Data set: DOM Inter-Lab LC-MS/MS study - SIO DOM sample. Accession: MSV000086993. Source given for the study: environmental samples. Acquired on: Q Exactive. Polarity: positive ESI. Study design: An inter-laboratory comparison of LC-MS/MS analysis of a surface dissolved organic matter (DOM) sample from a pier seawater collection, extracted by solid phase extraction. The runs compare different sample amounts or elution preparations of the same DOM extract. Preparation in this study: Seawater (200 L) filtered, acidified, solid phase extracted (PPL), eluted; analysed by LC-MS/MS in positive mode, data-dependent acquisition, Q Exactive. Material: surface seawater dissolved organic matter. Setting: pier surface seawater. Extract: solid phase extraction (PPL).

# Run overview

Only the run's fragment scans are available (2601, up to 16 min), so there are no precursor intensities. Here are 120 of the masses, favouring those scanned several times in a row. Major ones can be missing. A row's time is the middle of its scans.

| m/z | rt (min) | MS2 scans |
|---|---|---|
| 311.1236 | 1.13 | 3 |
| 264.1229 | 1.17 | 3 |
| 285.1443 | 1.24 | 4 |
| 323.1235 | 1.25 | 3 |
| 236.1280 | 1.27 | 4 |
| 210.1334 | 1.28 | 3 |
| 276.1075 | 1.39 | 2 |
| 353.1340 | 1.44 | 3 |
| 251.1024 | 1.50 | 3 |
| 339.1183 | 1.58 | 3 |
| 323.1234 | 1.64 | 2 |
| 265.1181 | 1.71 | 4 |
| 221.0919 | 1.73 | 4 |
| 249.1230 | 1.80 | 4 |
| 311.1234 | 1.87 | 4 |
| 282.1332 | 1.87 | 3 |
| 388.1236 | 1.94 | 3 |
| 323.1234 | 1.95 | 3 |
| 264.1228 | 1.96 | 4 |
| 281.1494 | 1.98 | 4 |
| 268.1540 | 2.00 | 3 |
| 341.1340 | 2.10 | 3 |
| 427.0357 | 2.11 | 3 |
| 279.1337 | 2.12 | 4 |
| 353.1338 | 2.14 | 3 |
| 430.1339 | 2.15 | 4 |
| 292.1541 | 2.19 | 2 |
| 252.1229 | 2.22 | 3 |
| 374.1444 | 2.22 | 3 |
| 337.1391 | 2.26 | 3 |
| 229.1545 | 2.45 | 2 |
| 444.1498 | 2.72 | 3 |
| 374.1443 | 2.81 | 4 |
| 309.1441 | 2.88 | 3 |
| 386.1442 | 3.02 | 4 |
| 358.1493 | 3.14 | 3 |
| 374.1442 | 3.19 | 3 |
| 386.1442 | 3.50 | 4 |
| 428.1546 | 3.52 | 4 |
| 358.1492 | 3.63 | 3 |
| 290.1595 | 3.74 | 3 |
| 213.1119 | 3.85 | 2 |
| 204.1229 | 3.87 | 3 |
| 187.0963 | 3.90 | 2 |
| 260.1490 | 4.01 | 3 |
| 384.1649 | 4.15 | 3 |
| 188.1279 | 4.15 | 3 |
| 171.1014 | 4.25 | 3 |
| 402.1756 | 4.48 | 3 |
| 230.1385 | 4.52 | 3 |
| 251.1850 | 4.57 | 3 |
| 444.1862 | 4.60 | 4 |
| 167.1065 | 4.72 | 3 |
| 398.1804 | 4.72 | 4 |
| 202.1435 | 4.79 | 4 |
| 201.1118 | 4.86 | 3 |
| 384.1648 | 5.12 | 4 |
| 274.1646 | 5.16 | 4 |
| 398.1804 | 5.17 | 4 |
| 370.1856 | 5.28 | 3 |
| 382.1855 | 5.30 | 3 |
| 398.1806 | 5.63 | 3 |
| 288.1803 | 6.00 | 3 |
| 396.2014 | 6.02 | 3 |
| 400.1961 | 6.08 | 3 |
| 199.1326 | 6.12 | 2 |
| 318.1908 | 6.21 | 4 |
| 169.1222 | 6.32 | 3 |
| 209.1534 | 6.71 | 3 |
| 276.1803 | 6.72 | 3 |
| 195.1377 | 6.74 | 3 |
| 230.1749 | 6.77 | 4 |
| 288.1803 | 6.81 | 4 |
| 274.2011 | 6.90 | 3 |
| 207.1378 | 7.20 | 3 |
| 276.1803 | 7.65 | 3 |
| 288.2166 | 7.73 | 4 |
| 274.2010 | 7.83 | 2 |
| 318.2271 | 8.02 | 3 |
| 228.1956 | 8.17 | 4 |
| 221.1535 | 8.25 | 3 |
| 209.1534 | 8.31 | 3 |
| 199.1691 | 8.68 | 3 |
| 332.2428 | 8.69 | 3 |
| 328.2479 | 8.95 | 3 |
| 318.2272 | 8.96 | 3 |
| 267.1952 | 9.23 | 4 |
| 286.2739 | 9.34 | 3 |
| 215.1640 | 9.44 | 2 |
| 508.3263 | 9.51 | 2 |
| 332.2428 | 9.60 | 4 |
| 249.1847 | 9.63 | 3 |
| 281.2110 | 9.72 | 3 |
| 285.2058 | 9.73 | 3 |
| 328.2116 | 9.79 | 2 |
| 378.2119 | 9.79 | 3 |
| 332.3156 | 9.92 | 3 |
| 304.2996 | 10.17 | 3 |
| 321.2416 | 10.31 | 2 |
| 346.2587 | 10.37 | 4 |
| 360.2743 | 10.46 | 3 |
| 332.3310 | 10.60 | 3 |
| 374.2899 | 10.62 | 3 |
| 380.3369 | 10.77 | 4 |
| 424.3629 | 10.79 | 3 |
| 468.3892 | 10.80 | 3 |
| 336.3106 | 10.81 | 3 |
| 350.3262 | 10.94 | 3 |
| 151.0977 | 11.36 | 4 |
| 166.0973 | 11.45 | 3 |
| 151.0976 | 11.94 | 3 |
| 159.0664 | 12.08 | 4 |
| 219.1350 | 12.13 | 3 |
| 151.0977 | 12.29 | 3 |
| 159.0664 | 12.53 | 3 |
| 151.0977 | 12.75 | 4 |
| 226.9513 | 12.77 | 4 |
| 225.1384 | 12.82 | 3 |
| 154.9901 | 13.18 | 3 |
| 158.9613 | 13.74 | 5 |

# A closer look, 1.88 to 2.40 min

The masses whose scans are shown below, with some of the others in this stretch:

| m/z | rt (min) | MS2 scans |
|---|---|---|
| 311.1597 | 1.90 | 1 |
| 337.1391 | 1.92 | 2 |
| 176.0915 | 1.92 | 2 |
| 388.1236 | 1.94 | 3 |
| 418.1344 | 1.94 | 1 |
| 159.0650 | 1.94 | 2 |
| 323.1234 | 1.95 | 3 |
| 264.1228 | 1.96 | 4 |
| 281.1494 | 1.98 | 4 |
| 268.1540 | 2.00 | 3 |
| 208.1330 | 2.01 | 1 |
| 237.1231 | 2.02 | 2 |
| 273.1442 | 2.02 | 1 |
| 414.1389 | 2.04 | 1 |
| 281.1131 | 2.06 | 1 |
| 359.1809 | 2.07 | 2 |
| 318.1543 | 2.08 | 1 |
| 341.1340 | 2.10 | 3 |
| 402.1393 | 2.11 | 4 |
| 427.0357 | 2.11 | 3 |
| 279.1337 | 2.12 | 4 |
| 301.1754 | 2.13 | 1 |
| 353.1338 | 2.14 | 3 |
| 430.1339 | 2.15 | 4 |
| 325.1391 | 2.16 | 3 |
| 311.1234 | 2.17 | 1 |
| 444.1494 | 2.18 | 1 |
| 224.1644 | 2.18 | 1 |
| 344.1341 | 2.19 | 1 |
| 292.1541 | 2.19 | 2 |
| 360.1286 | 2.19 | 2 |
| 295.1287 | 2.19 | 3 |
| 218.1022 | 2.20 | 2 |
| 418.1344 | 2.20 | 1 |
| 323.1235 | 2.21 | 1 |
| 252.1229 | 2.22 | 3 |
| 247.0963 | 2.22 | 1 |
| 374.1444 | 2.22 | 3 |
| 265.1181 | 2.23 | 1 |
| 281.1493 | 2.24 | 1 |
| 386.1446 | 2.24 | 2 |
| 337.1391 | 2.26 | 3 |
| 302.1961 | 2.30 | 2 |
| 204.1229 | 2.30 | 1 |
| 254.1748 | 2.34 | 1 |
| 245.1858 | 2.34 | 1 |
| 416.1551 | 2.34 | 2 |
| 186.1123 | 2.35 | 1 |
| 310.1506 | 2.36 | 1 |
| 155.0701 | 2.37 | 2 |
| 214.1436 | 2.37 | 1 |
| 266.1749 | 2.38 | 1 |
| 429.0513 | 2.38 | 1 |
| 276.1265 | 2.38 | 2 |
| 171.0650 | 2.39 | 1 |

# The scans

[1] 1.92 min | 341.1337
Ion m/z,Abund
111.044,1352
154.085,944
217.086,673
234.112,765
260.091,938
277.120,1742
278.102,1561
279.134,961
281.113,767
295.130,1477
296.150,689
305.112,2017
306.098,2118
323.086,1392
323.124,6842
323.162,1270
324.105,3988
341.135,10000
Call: The ion is C15H21N2O7+. Confidence 0.99.
Peak formulas, by exact mass:
111.044: C6H7O2+
154.085: C8H12NO2+
217.086: C13H13O3+
234.112: C13H16NO3+
260.091: C14H14NO4+
278.102: C14H16NO5+ (CH5NO2 lost)
279.134: C14H19N2O4+ (CH2O3 lost)
281.113: C13H17N2O5+ (C2H4O2 lost)
295.130: C14H19N2O5+ (CH2O2 lost)
323.124: C15H19N2O6+ (H2O lost)
341.135: precursor

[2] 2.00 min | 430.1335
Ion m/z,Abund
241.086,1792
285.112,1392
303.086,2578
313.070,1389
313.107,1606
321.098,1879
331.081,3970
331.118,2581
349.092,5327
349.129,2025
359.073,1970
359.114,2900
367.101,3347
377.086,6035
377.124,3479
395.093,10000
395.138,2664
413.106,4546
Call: C18H24NO11+; most likely C18H20O11 as [M+NH4]+. No structure assigned.

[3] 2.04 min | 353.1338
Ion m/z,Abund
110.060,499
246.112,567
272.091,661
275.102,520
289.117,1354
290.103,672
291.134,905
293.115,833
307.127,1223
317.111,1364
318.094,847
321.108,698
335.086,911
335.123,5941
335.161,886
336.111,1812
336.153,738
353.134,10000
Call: The ion is C16H21N2O7+.

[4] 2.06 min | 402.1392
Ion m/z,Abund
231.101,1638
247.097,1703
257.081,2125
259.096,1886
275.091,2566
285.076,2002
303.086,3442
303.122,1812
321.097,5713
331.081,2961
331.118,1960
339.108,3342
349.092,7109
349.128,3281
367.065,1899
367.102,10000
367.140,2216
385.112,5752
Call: C17H24NO10+; most likely C17H20O10 as [M+NH4]+. No structure assigned. Confidence 0.99.
Peak formulas, by exact mass:
231.101: C14H15O3+
247.097: C14H15O4+
257.081: C15H13O4+
259.096: C15H15O4+
275.091: C15H15O5+
285.076: C16H13O5+
303.086: C16H15O6+
321.097: C16H17O7+
331.081: C17H15O7+
339.108: C16H19O8+ (CH5NO2 lost)
349.092: C17H17O8+ (2 H2O + NH3 lost)
367.102: C17H19O9+ (H2O + NH3 lost)
385.112: C17H21O10+ (NH3 lost)

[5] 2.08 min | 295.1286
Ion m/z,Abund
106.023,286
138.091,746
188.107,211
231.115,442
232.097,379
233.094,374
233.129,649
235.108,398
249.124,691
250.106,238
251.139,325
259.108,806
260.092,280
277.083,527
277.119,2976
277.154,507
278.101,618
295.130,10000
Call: The ion is C14H19N2O5+. Confidence 1.00.
Peak formulas, by exact mass:
138.091: C8H12NO+
188.107: C12H14NO+
232.097: C13H14NO3+ (CH5NO2 lost)
233.129: C13H17N2O2+ (CH2O3 lost)
235.108: C12H15N2O3+ (C2H4O2 lost)
249.124: C13H17N2O3+ (CH2O2 lost)
251.139: C13H19N2O3+ (CO2 lost)
259.108: C14H15N2O3+ (2 H2O lost)
260.092: C14H14NO4+ (H2O + NH3 lost)
277.119: C14H17N2O4+ (H2O lost)
295.130: precursor

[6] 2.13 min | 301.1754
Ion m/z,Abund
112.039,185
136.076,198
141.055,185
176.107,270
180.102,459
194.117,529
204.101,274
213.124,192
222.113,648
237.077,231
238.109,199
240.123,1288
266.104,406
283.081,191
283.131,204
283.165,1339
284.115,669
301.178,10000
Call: Neutral losses: H2O to 283.165. Low-mass fragments fit 141.055 C7H9O3+, 112.039 C5H6NO2+.

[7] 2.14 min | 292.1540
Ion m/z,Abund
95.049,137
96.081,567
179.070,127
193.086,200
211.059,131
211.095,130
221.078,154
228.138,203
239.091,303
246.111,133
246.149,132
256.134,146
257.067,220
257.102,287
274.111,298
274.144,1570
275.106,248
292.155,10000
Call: C16H22NO4+; most likely C16H21NO4 as [M+H]+. No structure assigned. Confidence 0.89.
Peak formulas, by exact mass:
95.049: C6H7O+
96.081: C6H10N+
179.070: C10H11O3+
193.086: C11H13O3+ (C5H9NO lost)
228.138: C15H18NO+ (CH2O2 + H2O lost)
246.149: C15H20NO2+ (CH2O2 lost)
256.134: C16H18NO2+ (2 H2O lost)
274.144: C16H20NO3+ (H2O lost)
292.155: precursor
Structure candidates for C16H21NO4 [M+H]+, most likely first:
O=C1CC2CC3C(=O)C4(O)N5CCCC13C4(C2)C(O)CC5, p=0.10
none of these, p=0.90

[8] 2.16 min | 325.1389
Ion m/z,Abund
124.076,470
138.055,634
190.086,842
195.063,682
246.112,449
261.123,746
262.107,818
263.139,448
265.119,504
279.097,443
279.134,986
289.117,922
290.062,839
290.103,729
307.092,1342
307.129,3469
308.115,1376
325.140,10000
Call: The ion is C15H21N2O6+. Confidence 0.99.
Peak formulas, by exact mass:
124.076: C7H10NO+
138.055: C7H8NO2+
190.086: C11H12NO2+
246.112: C14H16NO3+ (CH5NO3 lost)
261.123: C14H17N2O3+ (CH2O2 + H2O lost)
262.107: C14H16NO4+ (CH5NO2 lost)
263.139: C14H19N2O3+ (CH2O3 lost)
265.119: C13H17N2O4+ (C2H4O2 lost)
279.097: C13H15N2O5+ (C2H6O lost)
279.134: C14H19N2O4+ (CH2O2 lost)
289.117: C15H17N2O4+ (2 H2O lost)
290.103: C15H16NO5+ (H2O + NH3 lost)
307.129: C15H19N2O5+ (H2O lost)
325.140: precursor

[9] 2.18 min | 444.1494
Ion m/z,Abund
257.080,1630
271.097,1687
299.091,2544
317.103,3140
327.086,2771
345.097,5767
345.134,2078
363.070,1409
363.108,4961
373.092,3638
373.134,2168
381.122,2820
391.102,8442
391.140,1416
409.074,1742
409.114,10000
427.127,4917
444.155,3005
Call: The ion is C19H26NO11+. Confidence 1.00.
Peak formulas, by exact mass:
271.097: C16H15O4+
299.091: C17H15O5+
317.103: C17H17O6+
327.086: C18H15O6+
345.097: C18H17O7+
363.070: C17H15O9+
363.108: C18H19O8+
373.092: C19H17O8+
391.102: C19H19O9+ (2 H2O + NH3 lost)
409.114: C19H21O10+ (H2O + NH3 lost)

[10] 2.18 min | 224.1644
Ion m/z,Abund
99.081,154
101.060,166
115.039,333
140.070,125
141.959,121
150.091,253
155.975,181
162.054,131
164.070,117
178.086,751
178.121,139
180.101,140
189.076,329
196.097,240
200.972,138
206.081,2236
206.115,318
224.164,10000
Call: Best ion formula, uncertain: C13H22NO2+.

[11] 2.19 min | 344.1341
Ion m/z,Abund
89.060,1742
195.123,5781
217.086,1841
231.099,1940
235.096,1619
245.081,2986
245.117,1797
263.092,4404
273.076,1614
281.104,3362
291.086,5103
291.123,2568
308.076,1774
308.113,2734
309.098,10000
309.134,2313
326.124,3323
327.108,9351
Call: The ion is C15H22NO8+. Confidence 1.00.
Peak formulas, by exact mass:
89.060: C4H9O2+
217.086: C13H13O3+
235.096: C13H15O4+
245.081: C14H13O4+
263.092: C14H15O5+
273.076: C15H13O5+
291.086: C15H15O6+ (2 H2O + NH3 lost)
308.113: C15H18NO6+ (2 H2O lost)
309.098: C15H17O7+ (H2O + NH3 lost)
326.124: C15H20NO7+ (H2O lost)
327.108: C15H19O8+ (NH3 lost)

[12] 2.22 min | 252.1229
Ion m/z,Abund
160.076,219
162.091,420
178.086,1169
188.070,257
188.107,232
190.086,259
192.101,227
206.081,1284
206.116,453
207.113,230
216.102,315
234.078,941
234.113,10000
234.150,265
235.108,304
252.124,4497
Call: C13H18NO4+; most likely C13H17NO4 as [M+H]+. No structure assigned. Confidence 0.92.
Peak formulas, by exact mass:
162.091: C10H12NO+ (C3H6O3 lost)
178.086: C10H12NO2+ (C3H6O2 lost)
206.081: C11H12NO3+ (C2H6O lost)
234.113: C13H16NO3+ (H2O lost)
252.124: precursor

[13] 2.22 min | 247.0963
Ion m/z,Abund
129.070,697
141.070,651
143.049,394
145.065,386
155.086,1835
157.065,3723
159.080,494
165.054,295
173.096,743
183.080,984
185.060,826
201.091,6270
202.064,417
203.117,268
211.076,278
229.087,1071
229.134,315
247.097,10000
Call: The ion is C14H15O4+. Confidence 1.00.
Peak formulas, by exact mass:
129.070: C10H9+
141.070: C11H9+
143.049: C10H7O+
145.065: C10H9O+
155.086: C12H11+ (C2H4O4 lost)
157.065: C11H9O+ (C3H6O3 lost)
159.080: C11H11O+ (C3H4O3 lost)
165.054: C9H9O3+ (C5H6O lost)
173.096: C12H13O+ (C2H2O3 lost)
183.080: C13H11O+ (CH2O2 + H2O lost)
185.060: C12H9O2+ (C2H6O2 lost)
201.091: C13H13O2+ (CH2O2 lost)
211.076: C14H11O2+ (2 H2O lost)
229.087: C14H13O3+ (H2O lost)
247.097: precursor

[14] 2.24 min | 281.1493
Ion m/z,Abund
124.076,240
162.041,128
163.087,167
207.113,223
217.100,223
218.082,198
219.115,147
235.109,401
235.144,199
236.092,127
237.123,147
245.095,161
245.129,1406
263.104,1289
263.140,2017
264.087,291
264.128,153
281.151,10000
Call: The ion is C14H21N2O4+.

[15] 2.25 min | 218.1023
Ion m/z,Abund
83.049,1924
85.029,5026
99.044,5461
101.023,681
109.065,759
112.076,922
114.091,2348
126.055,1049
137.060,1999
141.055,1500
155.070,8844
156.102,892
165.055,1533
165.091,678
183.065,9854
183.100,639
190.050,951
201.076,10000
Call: The ion is C9H16NO5+. Confidence 1.00.
Peak formulas, by exact mass:
83.049: C5H7O+
85.029: C4H5O2+
99.044: C5H7O2+
101.023: C4H5O3+
109.065: C7H9O+
137.060: C8H9O2+
141.055: C7H9O3+ (C2H7NO2 lost)
155.070: C8H11O3+ (CH5NO2 lost)
156.102: C8H14NO2+ (CH2O3 lost)
165.055: C9H9O3+ (2 H2O + NH3 lost)
183.065: C9H11O4+ (H2O + NH3 lost)
201.076: C9H13O5+ (NH3 lost)

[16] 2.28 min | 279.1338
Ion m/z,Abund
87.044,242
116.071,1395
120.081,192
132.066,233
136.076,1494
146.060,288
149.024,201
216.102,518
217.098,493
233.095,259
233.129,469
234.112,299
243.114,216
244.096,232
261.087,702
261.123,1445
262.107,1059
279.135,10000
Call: The ion is C14H19N2O4+. Confidence 0.99.
Peak formulas, by exact mass:
87.044: C4H7O2+
116.071: C5H10NO2+
120.081: C8H10N+
132.066: C5H10NO3+
136.076: C8H10NO+
146.060: C9H8NO+
149.024: C8H5O3+
216.102: C13H14NO2+ (CH5NO2 lost)
217.098: C12H13N2O2+ (C2H6O2 lost)
233.129: C13H17N2O2+ (CH2O2 lost)
234.112: C13H16NO3+ (CH3NO lost)
261.123: C14H17N2O3+ (H2O lost)
262.107: C14H16NO4+ (NH3 lost)
279.135: precursor

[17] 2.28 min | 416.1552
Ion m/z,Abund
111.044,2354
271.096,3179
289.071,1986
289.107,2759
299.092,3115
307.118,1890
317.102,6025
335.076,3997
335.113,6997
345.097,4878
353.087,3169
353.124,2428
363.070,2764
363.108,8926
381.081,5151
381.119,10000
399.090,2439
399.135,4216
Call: C18H26NO10+; most likely C18H22O10 as [M+NH4]+. No structure assigned. Confidence 0.98.
Peak formulas, by exact mass:
111.044: C6H7O2+
271.096: C16H15O4+
289.071: C15H13O6+
289.107: C16H17O5+
299.092: C17H15O5+
307.118: C16H19O6+
317.102: C17H17O6+
335.076: C16H15O8+
335.113: C17H19O7+
345.097: C18H17O7+
353.087: C16H17O9+
353.124: C17H21O8+ (CH5NO2 lost)
363.108: C18H19O8+ (2 H2O + NH3 lost)

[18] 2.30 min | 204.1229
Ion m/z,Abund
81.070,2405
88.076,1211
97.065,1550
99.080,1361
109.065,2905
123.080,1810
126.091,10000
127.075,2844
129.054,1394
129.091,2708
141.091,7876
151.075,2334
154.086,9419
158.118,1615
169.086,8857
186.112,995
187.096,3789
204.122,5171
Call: The ion is C9H18NO4+. Confidence 1.00.
Peak formulas, by exact mass:
81.070: C6H9+
97.065: C6H9O+
99.080: C6H11O+
109.065: C7H9O+
127.075: C7H11O2+ (C2H7NO2 lost)
129.054: C6H9O3+ (C3H9NO lost)
129.091: C7H13O2+ (C2H5NO2 lost)
141.091: C8H13O2+ (CH5NO2 lost)
151.075: C9H11O2+ (2 H2O + NH3 lost)
154.086: C8H12NO2+
158.118: C8H16NO2+ (CH2O2 lost)
169.086: C9H13O3+ (H2O + NH3 lost)
186.112: C9H16NO3+ (H2O lost)
187.096: C9H15O4+ (NH3 lost)
204.122: precursor

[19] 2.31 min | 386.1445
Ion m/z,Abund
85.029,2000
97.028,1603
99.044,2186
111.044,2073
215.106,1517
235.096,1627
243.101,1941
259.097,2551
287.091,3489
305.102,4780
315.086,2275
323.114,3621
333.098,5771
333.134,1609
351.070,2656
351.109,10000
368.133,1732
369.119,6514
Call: C17H24NO9+; most likely C17H20O9 as [M+NH4]+. No structure assigned. Confidence 0.97.
Peak formulas, by exact mass:
85.029: C4H5O2+
97.028: C5H5O2+
99.044: C5H7O2+
111.044: C6H7O2+
215.106: C14H15O2+
235.096: C13H15O4+
243.101: C15H15O3+
259.097: C15H15O4+
287.091: C16H15O5+
305.102: C16H17O6+
315.086: C17H15O6+
333.098: C17H17O7+ (2 H2O + NH3 lost)

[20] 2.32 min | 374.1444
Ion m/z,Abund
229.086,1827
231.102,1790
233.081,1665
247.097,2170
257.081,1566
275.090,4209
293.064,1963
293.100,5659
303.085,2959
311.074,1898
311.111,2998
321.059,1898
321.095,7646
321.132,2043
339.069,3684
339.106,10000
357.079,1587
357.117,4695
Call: C16H24NO9+; most likely C16H20O9 as [M+NH4]+. No structure assigned.

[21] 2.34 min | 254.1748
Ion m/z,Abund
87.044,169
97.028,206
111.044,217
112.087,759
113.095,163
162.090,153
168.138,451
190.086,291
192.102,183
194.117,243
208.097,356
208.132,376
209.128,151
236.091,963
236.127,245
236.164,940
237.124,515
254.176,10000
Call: The ion is C14H24NO3+.

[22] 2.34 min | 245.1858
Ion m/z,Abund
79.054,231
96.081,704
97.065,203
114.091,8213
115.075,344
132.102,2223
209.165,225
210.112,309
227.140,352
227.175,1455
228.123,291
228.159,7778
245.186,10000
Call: [M+H]+ of C12H24N2O3, probably N-(6-aminohexanoyl)-6-aminohexanoic acid, NCCCCCC(=O)NCCCCCC(=O)O. Confidence 0.74.
Peak formulas, by exact mass:
96.081: C6H10N+
114.091: C6H12NO+ from *C(=O)CCCCCN
115.075: C6H11O2+ from *CCCCCC(=O)O
132.102: C6H14NO2+ from *NCCCCCC(=O)O
227.175: C12H23N2O2+ (H2O lost)
228.159: C12H22NO3+ (NH3 lost)
245.186: precursor
Structure candidates for C12H24N2O3 [M+H]+, most likely first:
N-(6-aminohexanoyl)-6-aminohexanoic acid, NCCCCCC(=O)NCCCCCC(=O)O, p=0.74
none of these, p=0.26

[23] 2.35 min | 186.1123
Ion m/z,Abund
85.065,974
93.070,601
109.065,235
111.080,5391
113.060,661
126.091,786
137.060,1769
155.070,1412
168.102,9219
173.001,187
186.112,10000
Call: The ion is C9H16NO3+. Confidence 1.00.
Peak formulas, by exact mass:
85.065: C5H9O+
93.070: C7H9+ (C2H7NO3 lost)
111.080: C7H11O+ (C2H5NO2 lost)
113.060: C6H9O2+ (C3H7NO lost)
126.091: C7H12NO+ (C2H4O2 lost)
137.060: C8H9O2+
155.070: C8H11O3+ (CH5N lost)
168.102: C9H14NO2+ (H2O lost)
186.112: precursor

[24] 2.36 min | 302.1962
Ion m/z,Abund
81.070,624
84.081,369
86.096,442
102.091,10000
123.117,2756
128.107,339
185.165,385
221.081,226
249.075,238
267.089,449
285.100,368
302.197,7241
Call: [M+H]+ of C15H27NO5; best candidate, uncertain: CC1(C)CC(OC(=O)CCC(=O)O)CC(C)(C)N1CCO. Confidence 0.64.
Peak formulas, by exact mass:
81.070: C6H9+
86.096: C5H12N+
102.091: C5H12NO+
123.117: C9H15+
302.197: precursor
Structure candidates for C15H27NO5 [M+H]+, most likely first:
CC1(C)CC(OC(=O)CCC(=O)O)CC(C)(C)N1CCO, p=0.64
CC1(C)CC(O)CC(C)(C)N1CCOC(=O)CCC(=O)O, p=0.05
CCON1C(C)(C)CC(OC(=O)CCC(=O)O)CC1(C)C, p=0.04
CC(O)N1C(C)(C)CC(OC(=O)CCC(=O)O)CC1(C)C, p=0.03
none of these, p=0.24

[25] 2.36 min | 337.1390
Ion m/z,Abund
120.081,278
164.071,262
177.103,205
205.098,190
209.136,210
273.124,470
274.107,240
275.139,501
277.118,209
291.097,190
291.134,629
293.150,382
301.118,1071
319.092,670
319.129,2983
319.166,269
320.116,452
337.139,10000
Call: C16H21N2O6+; most likely C16H20N2O6 as [M+H]+. No structure assigned. Confidence 0.77.
Peak formulas, by exact mass:
120.081: C8H10N+
164.071: C9H10NO2+
273.124: C15H17N2O3+ (CH2O2 + H2O lost)
274.107: C15H16NO4+ (CH5NO2 lost)
275.139: C15H19N2O3+ (CH2O3 lost)
277.118: C14H17N2O4+ (C2H4O2 lost)
291.097: C14H15N2O5+ (C2H6O lost)
291.134: C15H19N2O4+ (CH2O2 lost)
293.150: C15H21N2O4+ (CO2 lost)
301.118: C16H17N2O4+ (2 H2O lost)
319.129: C16H19N2O5+ (H2O lost)
337.139: precursor

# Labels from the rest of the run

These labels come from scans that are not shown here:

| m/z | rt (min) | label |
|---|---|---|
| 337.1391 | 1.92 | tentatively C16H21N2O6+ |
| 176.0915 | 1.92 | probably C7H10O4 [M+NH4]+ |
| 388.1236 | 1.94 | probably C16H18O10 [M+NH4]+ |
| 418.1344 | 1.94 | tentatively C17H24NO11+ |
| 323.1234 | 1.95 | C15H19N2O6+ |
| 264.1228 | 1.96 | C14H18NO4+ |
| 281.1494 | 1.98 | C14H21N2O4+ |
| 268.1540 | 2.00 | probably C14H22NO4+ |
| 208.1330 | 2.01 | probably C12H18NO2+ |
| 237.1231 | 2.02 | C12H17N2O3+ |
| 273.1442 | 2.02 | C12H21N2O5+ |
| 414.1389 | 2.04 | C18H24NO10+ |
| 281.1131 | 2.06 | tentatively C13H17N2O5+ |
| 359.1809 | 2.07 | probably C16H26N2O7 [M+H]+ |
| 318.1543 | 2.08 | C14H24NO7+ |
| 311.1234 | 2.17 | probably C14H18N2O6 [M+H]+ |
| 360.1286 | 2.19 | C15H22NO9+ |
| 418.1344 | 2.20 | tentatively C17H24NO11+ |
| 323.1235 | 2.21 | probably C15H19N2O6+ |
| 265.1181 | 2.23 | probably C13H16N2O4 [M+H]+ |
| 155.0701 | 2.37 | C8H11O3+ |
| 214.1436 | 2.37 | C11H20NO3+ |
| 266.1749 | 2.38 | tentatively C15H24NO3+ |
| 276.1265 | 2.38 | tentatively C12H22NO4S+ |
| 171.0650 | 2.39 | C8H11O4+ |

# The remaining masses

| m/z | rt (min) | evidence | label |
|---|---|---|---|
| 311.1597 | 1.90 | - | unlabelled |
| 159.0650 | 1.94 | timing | probably [M+H]+ of the molecule that gives 176.0915 (C7H10O4) |
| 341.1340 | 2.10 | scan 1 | C15H21N2O7+ |
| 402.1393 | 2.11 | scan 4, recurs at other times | probably C17H20O10 [M+NH4]+ (perhaps background, or a peak's tail) |
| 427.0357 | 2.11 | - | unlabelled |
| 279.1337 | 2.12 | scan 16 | C14H19N2O4+ |
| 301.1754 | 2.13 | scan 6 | unlabelled |
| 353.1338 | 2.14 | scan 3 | probably C16H21N2O7+ |
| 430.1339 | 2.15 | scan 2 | probably C18H20O11 [M+NH4]+ |
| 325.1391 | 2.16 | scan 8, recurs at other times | C15H21N2O6+ (perhaps background, or a peak's tail) |
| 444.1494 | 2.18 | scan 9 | C19H26NO11+ |
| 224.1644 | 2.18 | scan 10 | tentatively C13H22NO2+ |
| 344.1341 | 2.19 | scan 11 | C15H22NO8+ |
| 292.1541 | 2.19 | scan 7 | probably C16H21NO4 [M+H]+ |
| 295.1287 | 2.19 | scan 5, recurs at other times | C14H19N2O5+ (perhaps background, or a peak's tail) |
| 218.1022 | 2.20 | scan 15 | C9H16NO5+ |
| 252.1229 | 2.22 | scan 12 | probably C13H17NO4 [M+H]+ |
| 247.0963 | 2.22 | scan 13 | C14H15O4+ |
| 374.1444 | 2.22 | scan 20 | probably C16H20O9 [M+NH4]+ |
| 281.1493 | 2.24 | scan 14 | probably C14H21N2O4+ |
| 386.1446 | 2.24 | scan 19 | probably C17H20O9 [M+NH4]+ |
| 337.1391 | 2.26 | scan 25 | probably C16H20N2O6 [M+H]+ |
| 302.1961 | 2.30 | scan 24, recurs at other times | tentatively CC1(C)CC(OC(=O)CCC(=O)O)CC(C)(C)N1CCO, C15H27NO5 [M+H]+, usually a lab contaminant (perhaps background, or a peak's tail) |
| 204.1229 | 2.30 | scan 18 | C9H18NO4+ |
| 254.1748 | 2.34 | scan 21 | probably C14H24NO3+ |
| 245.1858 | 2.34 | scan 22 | likely N-(6-aminohexanoyl)-6-aminohexanoic acid, C12H24N2O3 [M+H]+, usually a lab contaminant |
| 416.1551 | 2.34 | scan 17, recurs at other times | probably C18H22O10 [M+NH4]+ (perhaps background, or a peak's tail) |
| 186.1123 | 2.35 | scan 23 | C9H16NO3+ |
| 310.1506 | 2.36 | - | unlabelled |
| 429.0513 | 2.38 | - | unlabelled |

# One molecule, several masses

- At 1.92 min, 2 masses probably come from one molecule, C7H10O4: 176.0915 [M+NH4]+ and 159.0650 [M+H]+.